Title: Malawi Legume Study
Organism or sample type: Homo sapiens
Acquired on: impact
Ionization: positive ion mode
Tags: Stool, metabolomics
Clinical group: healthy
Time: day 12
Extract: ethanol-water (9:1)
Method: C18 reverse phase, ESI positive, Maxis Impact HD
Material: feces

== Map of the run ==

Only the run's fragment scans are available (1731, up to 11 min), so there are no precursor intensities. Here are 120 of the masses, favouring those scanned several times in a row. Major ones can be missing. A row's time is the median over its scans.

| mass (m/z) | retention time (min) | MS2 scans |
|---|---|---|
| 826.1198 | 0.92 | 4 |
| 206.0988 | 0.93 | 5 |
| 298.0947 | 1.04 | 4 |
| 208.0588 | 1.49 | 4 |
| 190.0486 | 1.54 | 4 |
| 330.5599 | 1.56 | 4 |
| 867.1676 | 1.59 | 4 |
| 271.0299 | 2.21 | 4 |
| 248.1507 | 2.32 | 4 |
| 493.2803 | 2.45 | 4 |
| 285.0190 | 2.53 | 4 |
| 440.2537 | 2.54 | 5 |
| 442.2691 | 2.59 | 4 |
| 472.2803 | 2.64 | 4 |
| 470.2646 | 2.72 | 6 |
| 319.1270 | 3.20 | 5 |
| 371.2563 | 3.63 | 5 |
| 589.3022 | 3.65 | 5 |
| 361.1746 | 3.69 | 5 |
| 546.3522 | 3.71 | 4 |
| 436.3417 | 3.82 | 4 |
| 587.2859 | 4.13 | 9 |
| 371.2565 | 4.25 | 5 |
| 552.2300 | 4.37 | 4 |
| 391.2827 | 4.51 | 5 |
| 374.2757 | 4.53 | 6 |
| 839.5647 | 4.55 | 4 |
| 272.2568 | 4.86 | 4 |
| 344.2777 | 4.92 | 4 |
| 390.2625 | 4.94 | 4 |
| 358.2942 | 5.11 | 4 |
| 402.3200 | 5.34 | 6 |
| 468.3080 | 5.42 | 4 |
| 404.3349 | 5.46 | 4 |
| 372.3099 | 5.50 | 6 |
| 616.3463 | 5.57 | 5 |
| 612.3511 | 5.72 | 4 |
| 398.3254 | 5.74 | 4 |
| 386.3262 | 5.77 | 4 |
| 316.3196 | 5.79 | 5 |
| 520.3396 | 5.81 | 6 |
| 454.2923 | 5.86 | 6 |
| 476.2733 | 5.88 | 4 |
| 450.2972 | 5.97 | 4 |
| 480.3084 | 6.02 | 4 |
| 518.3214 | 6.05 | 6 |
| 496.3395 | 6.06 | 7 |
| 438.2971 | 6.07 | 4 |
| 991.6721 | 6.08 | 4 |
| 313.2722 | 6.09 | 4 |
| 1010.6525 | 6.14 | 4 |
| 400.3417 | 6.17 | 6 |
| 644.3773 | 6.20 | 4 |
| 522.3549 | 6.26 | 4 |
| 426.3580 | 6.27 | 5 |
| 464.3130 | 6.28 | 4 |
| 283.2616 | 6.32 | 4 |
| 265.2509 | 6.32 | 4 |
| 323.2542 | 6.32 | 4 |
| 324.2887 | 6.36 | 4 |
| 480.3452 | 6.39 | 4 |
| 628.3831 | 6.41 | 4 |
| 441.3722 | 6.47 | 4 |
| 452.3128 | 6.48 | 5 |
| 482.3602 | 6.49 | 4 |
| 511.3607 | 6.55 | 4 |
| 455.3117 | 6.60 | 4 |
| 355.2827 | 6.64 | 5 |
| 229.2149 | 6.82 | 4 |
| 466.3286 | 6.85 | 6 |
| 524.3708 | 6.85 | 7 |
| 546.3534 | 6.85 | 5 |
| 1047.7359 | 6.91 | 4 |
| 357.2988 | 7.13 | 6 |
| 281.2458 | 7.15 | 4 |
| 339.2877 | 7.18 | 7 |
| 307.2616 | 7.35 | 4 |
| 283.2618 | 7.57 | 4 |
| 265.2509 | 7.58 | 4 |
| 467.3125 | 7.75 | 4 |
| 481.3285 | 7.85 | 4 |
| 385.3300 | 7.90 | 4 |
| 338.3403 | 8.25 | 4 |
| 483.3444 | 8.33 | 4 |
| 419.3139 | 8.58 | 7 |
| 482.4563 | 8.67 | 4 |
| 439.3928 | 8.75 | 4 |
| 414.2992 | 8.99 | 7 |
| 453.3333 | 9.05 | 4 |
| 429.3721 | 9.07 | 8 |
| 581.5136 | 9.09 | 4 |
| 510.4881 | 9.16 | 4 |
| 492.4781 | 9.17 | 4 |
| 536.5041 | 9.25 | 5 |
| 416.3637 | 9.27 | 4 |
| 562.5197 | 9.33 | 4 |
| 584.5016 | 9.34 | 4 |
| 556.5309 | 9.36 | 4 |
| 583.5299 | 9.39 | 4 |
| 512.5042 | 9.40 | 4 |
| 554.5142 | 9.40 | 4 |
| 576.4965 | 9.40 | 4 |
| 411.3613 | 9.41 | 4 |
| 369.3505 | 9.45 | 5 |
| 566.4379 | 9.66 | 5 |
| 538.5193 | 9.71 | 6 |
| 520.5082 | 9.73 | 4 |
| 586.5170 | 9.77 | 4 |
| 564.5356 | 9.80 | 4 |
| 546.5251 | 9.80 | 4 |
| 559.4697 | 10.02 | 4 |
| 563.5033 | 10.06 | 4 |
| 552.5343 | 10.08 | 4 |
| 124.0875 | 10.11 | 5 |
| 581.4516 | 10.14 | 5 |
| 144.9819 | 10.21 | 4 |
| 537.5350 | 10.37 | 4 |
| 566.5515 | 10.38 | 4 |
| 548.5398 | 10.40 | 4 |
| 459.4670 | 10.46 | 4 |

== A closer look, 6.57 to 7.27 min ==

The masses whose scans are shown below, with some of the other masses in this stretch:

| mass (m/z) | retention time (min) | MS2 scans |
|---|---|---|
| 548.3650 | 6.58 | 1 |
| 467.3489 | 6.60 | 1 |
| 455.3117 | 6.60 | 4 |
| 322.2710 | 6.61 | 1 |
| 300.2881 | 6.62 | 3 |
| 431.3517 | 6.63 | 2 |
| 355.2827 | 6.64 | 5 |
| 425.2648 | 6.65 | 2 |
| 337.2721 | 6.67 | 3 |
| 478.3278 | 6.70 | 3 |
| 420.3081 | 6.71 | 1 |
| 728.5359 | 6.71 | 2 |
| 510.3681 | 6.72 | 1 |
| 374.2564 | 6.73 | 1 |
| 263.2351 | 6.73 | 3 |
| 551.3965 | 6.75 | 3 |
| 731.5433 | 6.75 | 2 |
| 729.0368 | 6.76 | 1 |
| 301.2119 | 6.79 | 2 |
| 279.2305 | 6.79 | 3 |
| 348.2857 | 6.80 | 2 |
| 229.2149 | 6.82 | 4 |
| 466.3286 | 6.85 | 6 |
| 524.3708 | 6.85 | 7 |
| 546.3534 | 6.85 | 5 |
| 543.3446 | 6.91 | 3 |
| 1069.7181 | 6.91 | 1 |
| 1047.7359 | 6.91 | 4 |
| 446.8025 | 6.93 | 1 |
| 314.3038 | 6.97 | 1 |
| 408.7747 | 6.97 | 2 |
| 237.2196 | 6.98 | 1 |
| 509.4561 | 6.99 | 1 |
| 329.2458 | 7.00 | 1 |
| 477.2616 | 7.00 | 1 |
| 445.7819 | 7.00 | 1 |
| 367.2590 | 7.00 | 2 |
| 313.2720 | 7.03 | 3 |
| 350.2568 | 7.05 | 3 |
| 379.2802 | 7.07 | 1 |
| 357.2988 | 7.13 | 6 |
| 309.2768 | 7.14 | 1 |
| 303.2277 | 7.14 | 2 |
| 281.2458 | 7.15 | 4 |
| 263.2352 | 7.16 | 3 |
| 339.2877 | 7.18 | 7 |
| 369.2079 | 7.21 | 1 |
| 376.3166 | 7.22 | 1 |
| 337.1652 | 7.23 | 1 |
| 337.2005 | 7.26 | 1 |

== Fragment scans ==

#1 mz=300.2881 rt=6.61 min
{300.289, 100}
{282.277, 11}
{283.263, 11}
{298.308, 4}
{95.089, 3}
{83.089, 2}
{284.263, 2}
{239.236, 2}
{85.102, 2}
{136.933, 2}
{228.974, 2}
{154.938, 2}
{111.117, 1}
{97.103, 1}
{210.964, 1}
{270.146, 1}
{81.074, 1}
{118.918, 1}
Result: [M+H]+ of C18H37NO2; a weak lead is Palmitoylethanolamide, CCCCCCCCCCCCCCCC(=O)NCCO or something close to it.
Peak formulas, by exact mass: 85.102: C6H13+; 111.117: C8H15+; 239.236: C16H31O+ (loss of C2H7NO); 282.277: C18H36NO+ (loss of H2O); 283.263: C18H35O2+ (loss of NH3); 300.289: precursor
Possible structures for C18H37NO2 [M+H]+ (probability): Palmitoylethanolamide, CCCCCCCCCCCCCCCC(=O)NCCO, p=22%; something else, p=78%

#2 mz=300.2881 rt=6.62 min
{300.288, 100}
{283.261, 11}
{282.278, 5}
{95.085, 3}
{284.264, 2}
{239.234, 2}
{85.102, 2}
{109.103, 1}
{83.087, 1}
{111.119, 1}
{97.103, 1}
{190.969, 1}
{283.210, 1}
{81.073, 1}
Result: [M+H]+ of C18H37NO2; a weak lead is Palmitoylethanolamide, CCCCCCCCCCCCCCCC(=O)NCCO or something close to it. A better scan would help confirm this.
Peak formulas, by exact mass: 95.085: C7H11+; 282.278: C18H36NO+ (loss of H2O); 283.261: C18H35O2+ (loss of NH3); 300.288: precursor
Possible structures for C18H37NO2 [M+H]+ (probability): Palmitoylethanolamide, CCCCCCCCCCCCCCCC(=O)NCCO, p=20%; N-(3-hydroxypropyl)pentadecanamide, CCCCCCCCCCCCCCC(=O)NCCCO, p=3%; something else, p=77%

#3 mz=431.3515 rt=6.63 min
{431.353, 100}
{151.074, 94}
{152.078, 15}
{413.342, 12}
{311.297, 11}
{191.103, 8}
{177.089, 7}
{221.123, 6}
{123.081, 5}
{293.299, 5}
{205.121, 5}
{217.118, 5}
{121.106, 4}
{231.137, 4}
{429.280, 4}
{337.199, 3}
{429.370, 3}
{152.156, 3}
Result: Composition C28H47O3+; not identified further. A better scan would help confirm this.
Peak formulas, by exact mass: 123.081: C8H11O+; 151.074: C9H11O2+; 177.089: C11H13O2+; 205.121: C13H17O2+; 413.342: C28H45O2+ (loss of H2O); 431.353: precursor

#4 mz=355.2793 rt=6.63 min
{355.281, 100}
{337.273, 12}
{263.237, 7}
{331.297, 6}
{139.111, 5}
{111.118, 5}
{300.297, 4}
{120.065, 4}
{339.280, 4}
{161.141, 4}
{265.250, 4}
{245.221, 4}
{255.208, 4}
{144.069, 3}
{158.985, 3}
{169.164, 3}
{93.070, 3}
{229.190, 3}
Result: Composition C21H39O4+; not identified further. A better scan would help confirm this.

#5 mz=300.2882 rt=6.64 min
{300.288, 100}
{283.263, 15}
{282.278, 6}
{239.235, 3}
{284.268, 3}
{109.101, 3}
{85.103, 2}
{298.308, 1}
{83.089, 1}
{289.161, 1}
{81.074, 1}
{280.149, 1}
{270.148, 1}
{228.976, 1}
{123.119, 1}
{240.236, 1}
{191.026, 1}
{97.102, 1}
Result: Likely Palmitoylethanolamide, CCCCCCCCCCCCCCCC(=O)NCCO or a close isomer (C18H37NO2, [M+H]+). A better scan would help confirm this.
Peak formulas, by exact mass: 97.102: C7H13+; 109.101: C8H13+; 239.235: C16H31O+ (loss of C2H7NO); 282.278: C18H36NO+ (loss of H2O); 283.263: C18H35O2+ (loss of NH3); 300.288: precursor
Possible structures for C18H37NO2 [M+H]+ (probability): Palmitoylethanolamide, CCCCCCCCCCCCCCCC(=O)NCCO, p=32%; something else, p=68%

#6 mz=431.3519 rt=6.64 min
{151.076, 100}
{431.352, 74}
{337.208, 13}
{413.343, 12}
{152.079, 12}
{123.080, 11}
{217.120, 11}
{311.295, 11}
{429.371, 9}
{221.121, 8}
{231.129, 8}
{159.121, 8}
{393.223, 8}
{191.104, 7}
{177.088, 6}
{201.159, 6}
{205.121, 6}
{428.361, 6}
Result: Best ion formula, uncertain: C28H47O3+.
Peak formulas, by exact mass: 123.080: C8H11O+; 151.076: C9H11O2+; 205.121: C13H17O2+; 311.295: C20H39O2+; 413.343: C28H45O2+ (loss of H2O); 431.352: precursor

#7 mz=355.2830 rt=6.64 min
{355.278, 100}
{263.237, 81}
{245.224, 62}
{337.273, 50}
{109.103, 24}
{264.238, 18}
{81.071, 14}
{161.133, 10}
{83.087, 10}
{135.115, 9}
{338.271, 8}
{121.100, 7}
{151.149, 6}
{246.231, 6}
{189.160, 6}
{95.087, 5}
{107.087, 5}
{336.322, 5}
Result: Precursor loses H2O to 337.273. No confident formula. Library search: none.

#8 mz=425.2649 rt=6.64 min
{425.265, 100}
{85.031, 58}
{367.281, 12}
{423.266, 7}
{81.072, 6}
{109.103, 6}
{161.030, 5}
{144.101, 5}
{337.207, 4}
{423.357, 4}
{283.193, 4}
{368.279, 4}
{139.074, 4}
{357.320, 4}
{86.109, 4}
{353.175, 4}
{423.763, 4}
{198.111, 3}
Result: Best ion formula, uncertain: C27H37O4+. A better scan would help confirm this.

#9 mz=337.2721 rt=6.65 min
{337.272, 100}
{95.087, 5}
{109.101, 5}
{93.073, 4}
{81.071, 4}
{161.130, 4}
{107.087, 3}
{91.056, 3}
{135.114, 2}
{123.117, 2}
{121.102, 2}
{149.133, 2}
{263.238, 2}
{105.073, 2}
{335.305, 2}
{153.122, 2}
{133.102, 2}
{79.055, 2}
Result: Composition C21H37O3+; not identified further.

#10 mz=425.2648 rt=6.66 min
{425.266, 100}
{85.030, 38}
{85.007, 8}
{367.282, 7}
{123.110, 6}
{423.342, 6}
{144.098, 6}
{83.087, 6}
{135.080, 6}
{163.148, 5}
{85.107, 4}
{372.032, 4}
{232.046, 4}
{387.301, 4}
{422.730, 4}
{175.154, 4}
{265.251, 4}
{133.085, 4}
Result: Best ion formula, uncertain: C27H37O4+. A better scan would help confirm this.

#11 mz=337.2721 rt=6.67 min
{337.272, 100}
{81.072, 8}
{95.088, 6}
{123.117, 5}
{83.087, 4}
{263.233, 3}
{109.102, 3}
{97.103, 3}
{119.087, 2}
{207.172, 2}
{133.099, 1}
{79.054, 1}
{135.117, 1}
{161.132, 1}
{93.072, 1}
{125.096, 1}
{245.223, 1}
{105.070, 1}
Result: Composition C21H37O3+; not identified further. A better scan would help confirm this.

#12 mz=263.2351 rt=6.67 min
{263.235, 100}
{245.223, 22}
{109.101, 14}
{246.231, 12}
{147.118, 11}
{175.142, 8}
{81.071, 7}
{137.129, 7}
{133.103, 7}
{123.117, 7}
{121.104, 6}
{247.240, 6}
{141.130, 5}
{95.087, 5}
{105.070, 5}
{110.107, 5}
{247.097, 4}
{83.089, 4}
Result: Composition C18H31O+; not identified further. Possibly formed in the source.

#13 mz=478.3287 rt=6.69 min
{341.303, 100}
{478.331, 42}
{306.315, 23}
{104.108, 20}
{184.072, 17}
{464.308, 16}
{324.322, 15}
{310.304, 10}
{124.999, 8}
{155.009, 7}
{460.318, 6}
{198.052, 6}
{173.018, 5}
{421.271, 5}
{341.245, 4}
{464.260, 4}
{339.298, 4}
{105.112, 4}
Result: Tentatively the lipid LPC 16:0 (C24H50NO7P, [M+H-H2O]+). A better scan would help confirm this.
Peak formulas, by exact mass: 104.108: C5H14NO+; 124.999: C2H6O4P+; 155.009: C3H8O5P+; 184.072: C5H15NO4P+; 198.052: C5H13NO5P+; 306.315: C21H40N+; 341.303: C21H41O3+; 421.271: C21H42O6P+ (loss of C3H7N); 460.318: C24H47NO5P+ (loss of H2O); 478.331: precursor

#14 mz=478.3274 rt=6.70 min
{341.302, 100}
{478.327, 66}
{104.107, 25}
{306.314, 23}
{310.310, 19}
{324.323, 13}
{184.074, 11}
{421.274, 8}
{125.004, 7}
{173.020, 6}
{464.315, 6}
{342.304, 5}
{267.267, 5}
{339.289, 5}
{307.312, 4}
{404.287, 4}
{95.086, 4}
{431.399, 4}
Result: Tentatively the lipid LPC 16:0 (C24H50NO7P, [M+H-H2O]+). A better scan would help confirm this.
Peak formulas, by exact mass: 104.107: C5H14NO+; 173.020: C3H10O6P+; 267.267: C18H35O+; 306.314: C21H40N+; 310.310: C20H40NO+; 339.289: C21H39O3+; 341.302: C21H41O3+; 464.315: C23H47NO6P+ (loss of CH2); 478.327: precursor

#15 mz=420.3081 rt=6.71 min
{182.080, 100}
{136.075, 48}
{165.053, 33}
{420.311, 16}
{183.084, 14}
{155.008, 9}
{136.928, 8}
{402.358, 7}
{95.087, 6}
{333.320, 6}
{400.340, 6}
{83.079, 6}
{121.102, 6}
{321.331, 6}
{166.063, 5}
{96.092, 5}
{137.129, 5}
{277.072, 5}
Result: Likely Tyr-C16:0, CCCCCCCCCCCCCCCC(=O)NC(Cc1ccc(O)cc1)C(=O)O or a close isomer (C25H41NO4, [M+H]+). Class: Carboxylic acids and derivatives.
Peak formulas, by exact mass: 121.102: C9H13+; 136.075: C8H10NO+; 165.053: C9H9O3+; 182.080: C9H12NO3+; 420.311: precursor
Possible structures for C25H41NO4 [M+H]+ (probability): Tyr-C16:0, CCCCCCCCCCCCCCCC(=O)NC(Cc1ccc(O)cc1)C(=O)O, p=10%; something else, p=90%

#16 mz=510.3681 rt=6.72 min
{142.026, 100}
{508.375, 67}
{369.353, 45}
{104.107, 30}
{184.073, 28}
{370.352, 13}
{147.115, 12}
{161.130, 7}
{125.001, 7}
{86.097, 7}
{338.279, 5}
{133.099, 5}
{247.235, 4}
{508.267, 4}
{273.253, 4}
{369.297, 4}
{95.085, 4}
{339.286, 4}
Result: Best ion formula, uncertain: C26H57NO4PS+.
Peak formulas, by exact mass: 86.097: C5H12N+; 104.107: C5H14NO+; 125.001: C2H6O4P+; 142.026: C2H9NO4P+; 147.115: C11H15+; 184.073: C5H15NO4P+; 338.279: C17H41NO3P+; 369.353: C24H49S+; 370.352: C23H48NS+

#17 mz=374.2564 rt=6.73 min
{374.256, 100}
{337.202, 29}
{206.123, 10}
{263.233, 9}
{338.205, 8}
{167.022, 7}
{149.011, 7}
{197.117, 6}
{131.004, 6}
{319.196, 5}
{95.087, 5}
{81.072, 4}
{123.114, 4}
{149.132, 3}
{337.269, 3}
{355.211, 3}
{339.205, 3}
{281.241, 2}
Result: Low-mass fragments fit 149.132 C11H17+. No confident formula. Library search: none.

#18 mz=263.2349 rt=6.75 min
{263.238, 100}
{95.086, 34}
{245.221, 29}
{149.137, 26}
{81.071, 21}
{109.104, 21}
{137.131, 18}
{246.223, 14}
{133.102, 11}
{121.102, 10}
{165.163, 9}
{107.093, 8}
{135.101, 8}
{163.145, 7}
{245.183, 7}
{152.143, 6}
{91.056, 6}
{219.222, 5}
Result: Composition C18H31O+; not identified further.

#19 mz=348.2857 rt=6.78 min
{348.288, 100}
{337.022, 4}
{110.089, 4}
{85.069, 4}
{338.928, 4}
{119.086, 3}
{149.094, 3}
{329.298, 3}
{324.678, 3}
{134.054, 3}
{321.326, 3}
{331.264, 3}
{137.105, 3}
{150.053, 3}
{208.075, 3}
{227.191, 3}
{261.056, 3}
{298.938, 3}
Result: Best ion formula, uncertain: C22H38NO2+. A better scan would help confirm this.

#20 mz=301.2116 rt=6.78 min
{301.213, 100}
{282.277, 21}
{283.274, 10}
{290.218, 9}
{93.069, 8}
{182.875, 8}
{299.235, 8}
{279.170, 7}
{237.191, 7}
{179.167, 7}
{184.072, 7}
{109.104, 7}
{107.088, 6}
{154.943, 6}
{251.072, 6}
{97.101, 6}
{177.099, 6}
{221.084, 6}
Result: Low-mass fragments fit 97.101 C7H13+, 93.069 C7H9+. No confident formula. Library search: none.

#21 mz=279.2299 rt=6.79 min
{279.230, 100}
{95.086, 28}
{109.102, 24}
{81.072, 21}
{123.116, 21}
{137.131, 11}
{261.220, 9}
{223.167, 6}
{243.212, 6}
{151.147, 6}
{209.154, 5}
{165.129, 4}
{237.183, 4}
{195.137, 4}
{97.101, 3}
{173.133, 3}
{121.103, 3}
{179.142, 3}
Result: Probably FA 18:3, C18H30O2, as [M+H]+.
Peak formulas, by exact mass: 95.086: C7H11+; 97.101: C7H13+; 109.102: C8H13+; 123.116: C9H15+; 137.131: C10H17+; 151.147: C11H19+; 179.142: C12H19O+; 195.137: C12H19O2+ (loss of C6H12); 209.154: C13H21O2+ (loss of C5H10); 223.167: C14H23O2+ (loss of C4H8); 237.183: C15H25O2+ (loss of C3H6); 243.212: C18H27+ (loss of 2 H2O); 261.220: C18H29O+ (loss of H2O); 279.230: precursor

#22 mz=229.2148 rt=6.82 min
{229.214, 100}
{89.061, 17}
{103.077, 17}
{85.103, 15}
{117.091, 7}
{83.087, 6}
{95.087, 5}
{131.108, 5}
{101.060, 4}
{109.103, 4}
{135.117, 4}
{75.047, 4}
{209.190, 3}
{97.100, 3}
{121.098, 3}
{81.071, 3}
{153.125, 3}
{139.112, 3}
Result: Composition C14H29O2+; not identified further. A better scan would help confirm this.

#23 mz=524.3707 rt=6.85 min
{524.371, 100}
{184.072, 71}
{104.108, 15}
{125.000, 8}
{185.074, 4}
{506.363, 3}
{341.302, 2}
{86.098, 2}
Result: LPC 18:0, C26H54NO7P, [M+H]+; lysophosphatidylcholine by its class-specific fragments. The spectrum gives chain length, not branching or attachment site.
Peak formulas, by exact mass: 104.108: C5H14NO+; 125.000: C2H6O4P+; 184.072: C5H15NO4P+; 506.363: C26H53NO6P+ (loss of H2O); 524.371: precursor

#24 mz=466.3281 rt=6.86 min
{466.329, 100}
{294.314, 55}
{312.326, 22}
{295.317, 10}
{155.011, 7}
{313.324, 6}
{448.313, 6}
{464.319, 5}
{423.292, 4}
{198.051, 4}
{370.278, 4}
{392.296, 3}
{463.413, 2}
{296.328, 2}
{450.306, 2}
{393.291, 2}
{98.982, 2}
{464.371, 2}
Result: Composition C23H49NO6P+; not identified further. A better scan would help confirm this.
Peak formulas, by exact mass: 155.011: C3H8O5P+; 198.051: C5H13NO5P+; 294.314: C20H40N+; 312.326: C20H42NO+; 466.329: precursor

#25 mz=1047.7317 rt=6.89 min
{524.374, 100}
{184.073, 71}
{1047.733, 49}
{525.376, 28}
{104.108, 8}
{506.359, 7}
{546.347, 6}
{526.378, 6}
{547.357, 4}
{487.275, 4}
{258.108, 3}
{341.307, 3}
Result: Appears at about the same time as scan 23, and the two masses fit one molecule, C26H54NO7P, as [M+H]+ there and [2M+H]+ here. The ion is then C52H109N2O14P2+.

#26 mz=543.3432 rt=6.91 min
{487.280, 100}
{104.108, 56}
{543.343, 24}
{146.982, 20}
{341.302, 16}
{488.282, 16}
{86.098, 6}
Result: Precursor loses C4H8 to 487.280. Low-mass fragments fit 104.108 C5H14NO+. No confident formula. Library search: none.

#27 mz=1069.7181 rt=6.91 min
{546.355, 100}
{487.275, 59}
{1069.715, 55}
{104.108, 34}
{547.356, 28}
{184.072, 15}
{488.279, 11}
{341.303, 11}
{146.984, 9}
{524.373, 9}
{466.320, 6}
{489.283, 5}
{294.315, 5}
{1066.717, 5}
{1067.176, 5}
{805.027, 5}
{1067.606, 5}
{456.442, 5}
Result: Comes out with scan 23, and the two masses fit one molecule, C26H54NO7P, as [M+H]+ there and [2M+Na]+ here. The ion is then C52H108N2NaO14P2+.

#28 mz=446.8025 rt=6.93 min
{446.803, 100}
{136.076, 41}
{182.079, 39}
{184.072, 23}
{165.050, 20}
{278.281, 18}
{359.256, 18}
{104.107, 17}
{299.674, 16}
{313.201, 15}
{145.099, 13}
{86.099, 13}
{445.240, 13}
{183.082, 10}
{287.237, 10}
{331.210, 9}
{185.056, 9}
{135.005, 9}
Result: Low-mass fragments fit 136.076 C8H10NO+, 104.107 C5H14NO+. No confident formula. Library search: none.

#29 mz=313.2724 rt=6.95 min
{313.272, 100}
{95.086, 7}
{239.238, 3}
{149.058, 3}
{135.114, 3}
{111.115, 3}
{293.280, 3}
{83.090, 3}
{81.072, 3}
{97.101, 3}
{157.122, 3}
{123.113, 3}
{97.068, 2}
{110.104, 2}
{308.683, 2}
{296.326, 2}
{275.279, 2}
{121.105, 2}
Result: Composition C19H37O3+; not identified further.

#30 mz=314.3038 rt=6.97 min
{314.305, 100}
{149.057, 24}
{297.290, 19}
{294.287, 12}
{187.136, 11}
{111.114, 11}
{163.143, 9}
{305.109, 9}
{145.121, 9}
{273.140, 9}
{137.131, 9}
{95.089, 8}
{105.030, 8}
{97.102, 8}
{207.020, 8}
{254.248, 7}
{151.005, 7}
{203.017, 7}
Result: Best ion formula, uncertain: C19H40NO2+.

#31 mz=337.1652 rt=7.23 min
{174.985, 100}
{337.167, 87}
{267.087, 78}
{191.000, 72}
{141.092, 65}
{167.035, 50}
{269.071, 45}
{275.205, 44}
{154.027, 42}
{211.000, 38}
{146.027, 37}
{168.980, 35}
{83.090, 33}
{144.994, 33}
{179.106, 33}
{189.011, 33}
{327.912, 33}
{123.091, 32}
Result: Low-mass fragments fit 141.092 C8H13O2+. No confident formula. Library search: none.

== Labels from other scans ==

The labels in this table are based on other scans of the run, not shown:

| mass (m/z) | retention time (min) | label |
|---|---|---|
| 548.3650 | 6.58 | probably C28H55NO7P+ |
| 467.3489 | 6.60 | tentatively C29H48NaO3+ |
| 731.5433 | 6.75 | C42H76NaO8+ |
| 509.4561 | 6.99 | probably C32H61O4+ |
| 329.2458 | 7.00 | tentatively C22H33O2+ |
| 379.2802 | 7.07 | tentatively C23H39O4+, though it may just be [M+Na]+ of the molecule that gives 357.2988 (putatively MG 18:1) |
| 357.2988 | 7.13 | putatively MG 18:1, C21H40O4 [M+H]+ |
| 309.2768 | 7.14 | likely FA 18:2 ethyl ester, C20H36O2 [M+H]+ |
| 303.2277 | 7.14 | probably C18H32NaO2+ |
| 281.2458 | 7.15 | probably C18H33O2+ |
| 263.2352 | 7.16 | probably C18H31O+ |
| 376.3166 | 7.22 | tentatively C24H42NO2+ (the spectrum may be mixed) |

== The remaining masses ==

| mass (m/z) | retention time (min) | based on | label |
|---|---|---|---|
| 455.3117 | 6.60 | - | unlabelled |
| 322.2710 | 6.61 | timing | probably [M+Na]+ of the molecule that gives 300.2881 (likely Palmitoylethanolamide or an isomer) |
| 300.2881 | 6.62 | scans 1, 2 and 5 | likely Palmitoylethanolamide or an isomer, C18H37NO2 [M+H]+ |
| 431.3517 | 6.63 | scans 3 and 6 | probably C28H47O3+ |
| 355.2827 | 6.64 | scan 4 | probably C21H39O4+ |
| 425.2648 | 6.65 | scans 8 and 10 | tentatively C27H37O4+ |
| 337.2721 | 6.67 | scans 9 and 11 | probably C21H37O3+ |
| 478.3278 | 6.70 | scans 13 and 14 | tentatively LPC 16:0, C24H50NO7P [M+H-H2O]+ |
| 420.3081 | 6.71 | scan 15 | likely Tyr-C16:0 or an isomer, C25H41NO4 [M+H]+ |
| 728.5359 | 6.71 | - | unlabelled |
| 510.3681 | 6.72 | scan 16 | tentatively C26H57NO4PS+ |
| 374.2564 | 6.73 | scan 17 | unlabelled |
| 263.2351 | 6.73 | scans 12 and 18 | probably C18H31O+ |
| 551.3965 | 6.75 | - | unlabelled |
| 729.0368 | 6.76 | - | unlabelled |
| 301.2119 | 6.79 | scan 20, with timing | probably [M+Na]+ of the molecule that gives 279.2305 (likely FA 18:3) |
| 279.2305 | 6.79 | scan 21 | likely FA 18:3, C18H30O2 [M+H]+ |
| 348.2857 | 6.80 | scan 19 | tentatively C22H38NO2+ |
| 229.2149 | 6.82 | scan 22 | probably C14H29O2+ |
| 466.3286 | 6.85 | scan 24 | probably C23H49NO6P+ |
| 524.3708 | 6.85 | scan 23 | LPC 18:0, C26H54NO7P [M+H]+ |
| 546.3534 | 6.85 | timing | probably [M+Na]+ of the molecule that gives 524.3708 (LPC 18:0) |
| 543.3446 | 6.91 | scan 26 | unlabelled |
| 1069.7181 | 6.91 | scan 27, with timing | probably [2M+Na]+ of the molecule that gives 524.3708 (LPC 18:0) |
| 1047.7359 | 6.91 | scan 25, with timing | probably [2M+H]+ of the molecule that gives 524.3708 (LPC 18:0) |
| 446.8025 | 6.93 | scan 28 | unlabelled |
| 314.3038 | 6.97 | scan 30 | tentatively C19H40NO2+ |
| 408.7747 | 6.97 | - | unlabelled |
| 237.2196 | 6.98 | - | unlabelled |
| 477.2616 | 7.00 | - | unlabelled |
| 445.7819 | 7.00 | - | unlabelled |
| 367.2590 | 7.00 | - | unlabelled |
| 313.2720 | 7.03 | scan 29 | probably C19H37O3+ |
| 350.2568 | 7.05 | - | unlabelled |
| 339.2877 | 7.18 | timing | probably [M+H-H2O]+ of the molecule that gives 357.2988 (putatively MG 18:1) |
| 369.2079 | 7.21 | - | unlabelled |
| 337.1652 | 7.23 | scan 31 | unlabelled |
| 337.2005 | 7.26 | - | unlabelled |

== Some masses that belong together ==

- At 6.62 min, 2 masses probably come from one molecule, likely Palmitoylethanolamide or an isomer (C18H37NO2): 300.2881 [M+H]+ and 322.2710 [M+Na]+.
- At 6.79 min, 2 masses probably come from one molecule, likely FA 18:3 (C18H30O2): 279.2305 [M+H]+ and 301.2119 [M+Na]+.
- At 6.85 min, 4 masses probably come from one molecule, LPC 18:0 (C26H54NO7P): 524.3708 [M+H]+, 546.3534 [M+Na]+, 1047.7359 [2M+H]+ and 1069.7181 [2M+Na]+.
- At 7.13 min, 2 masses probably come from one molecule, putatively MG 18:1 (C21H40O4): 357.2988 [M+H]+ and 339.2877 [M+H-H2O]+.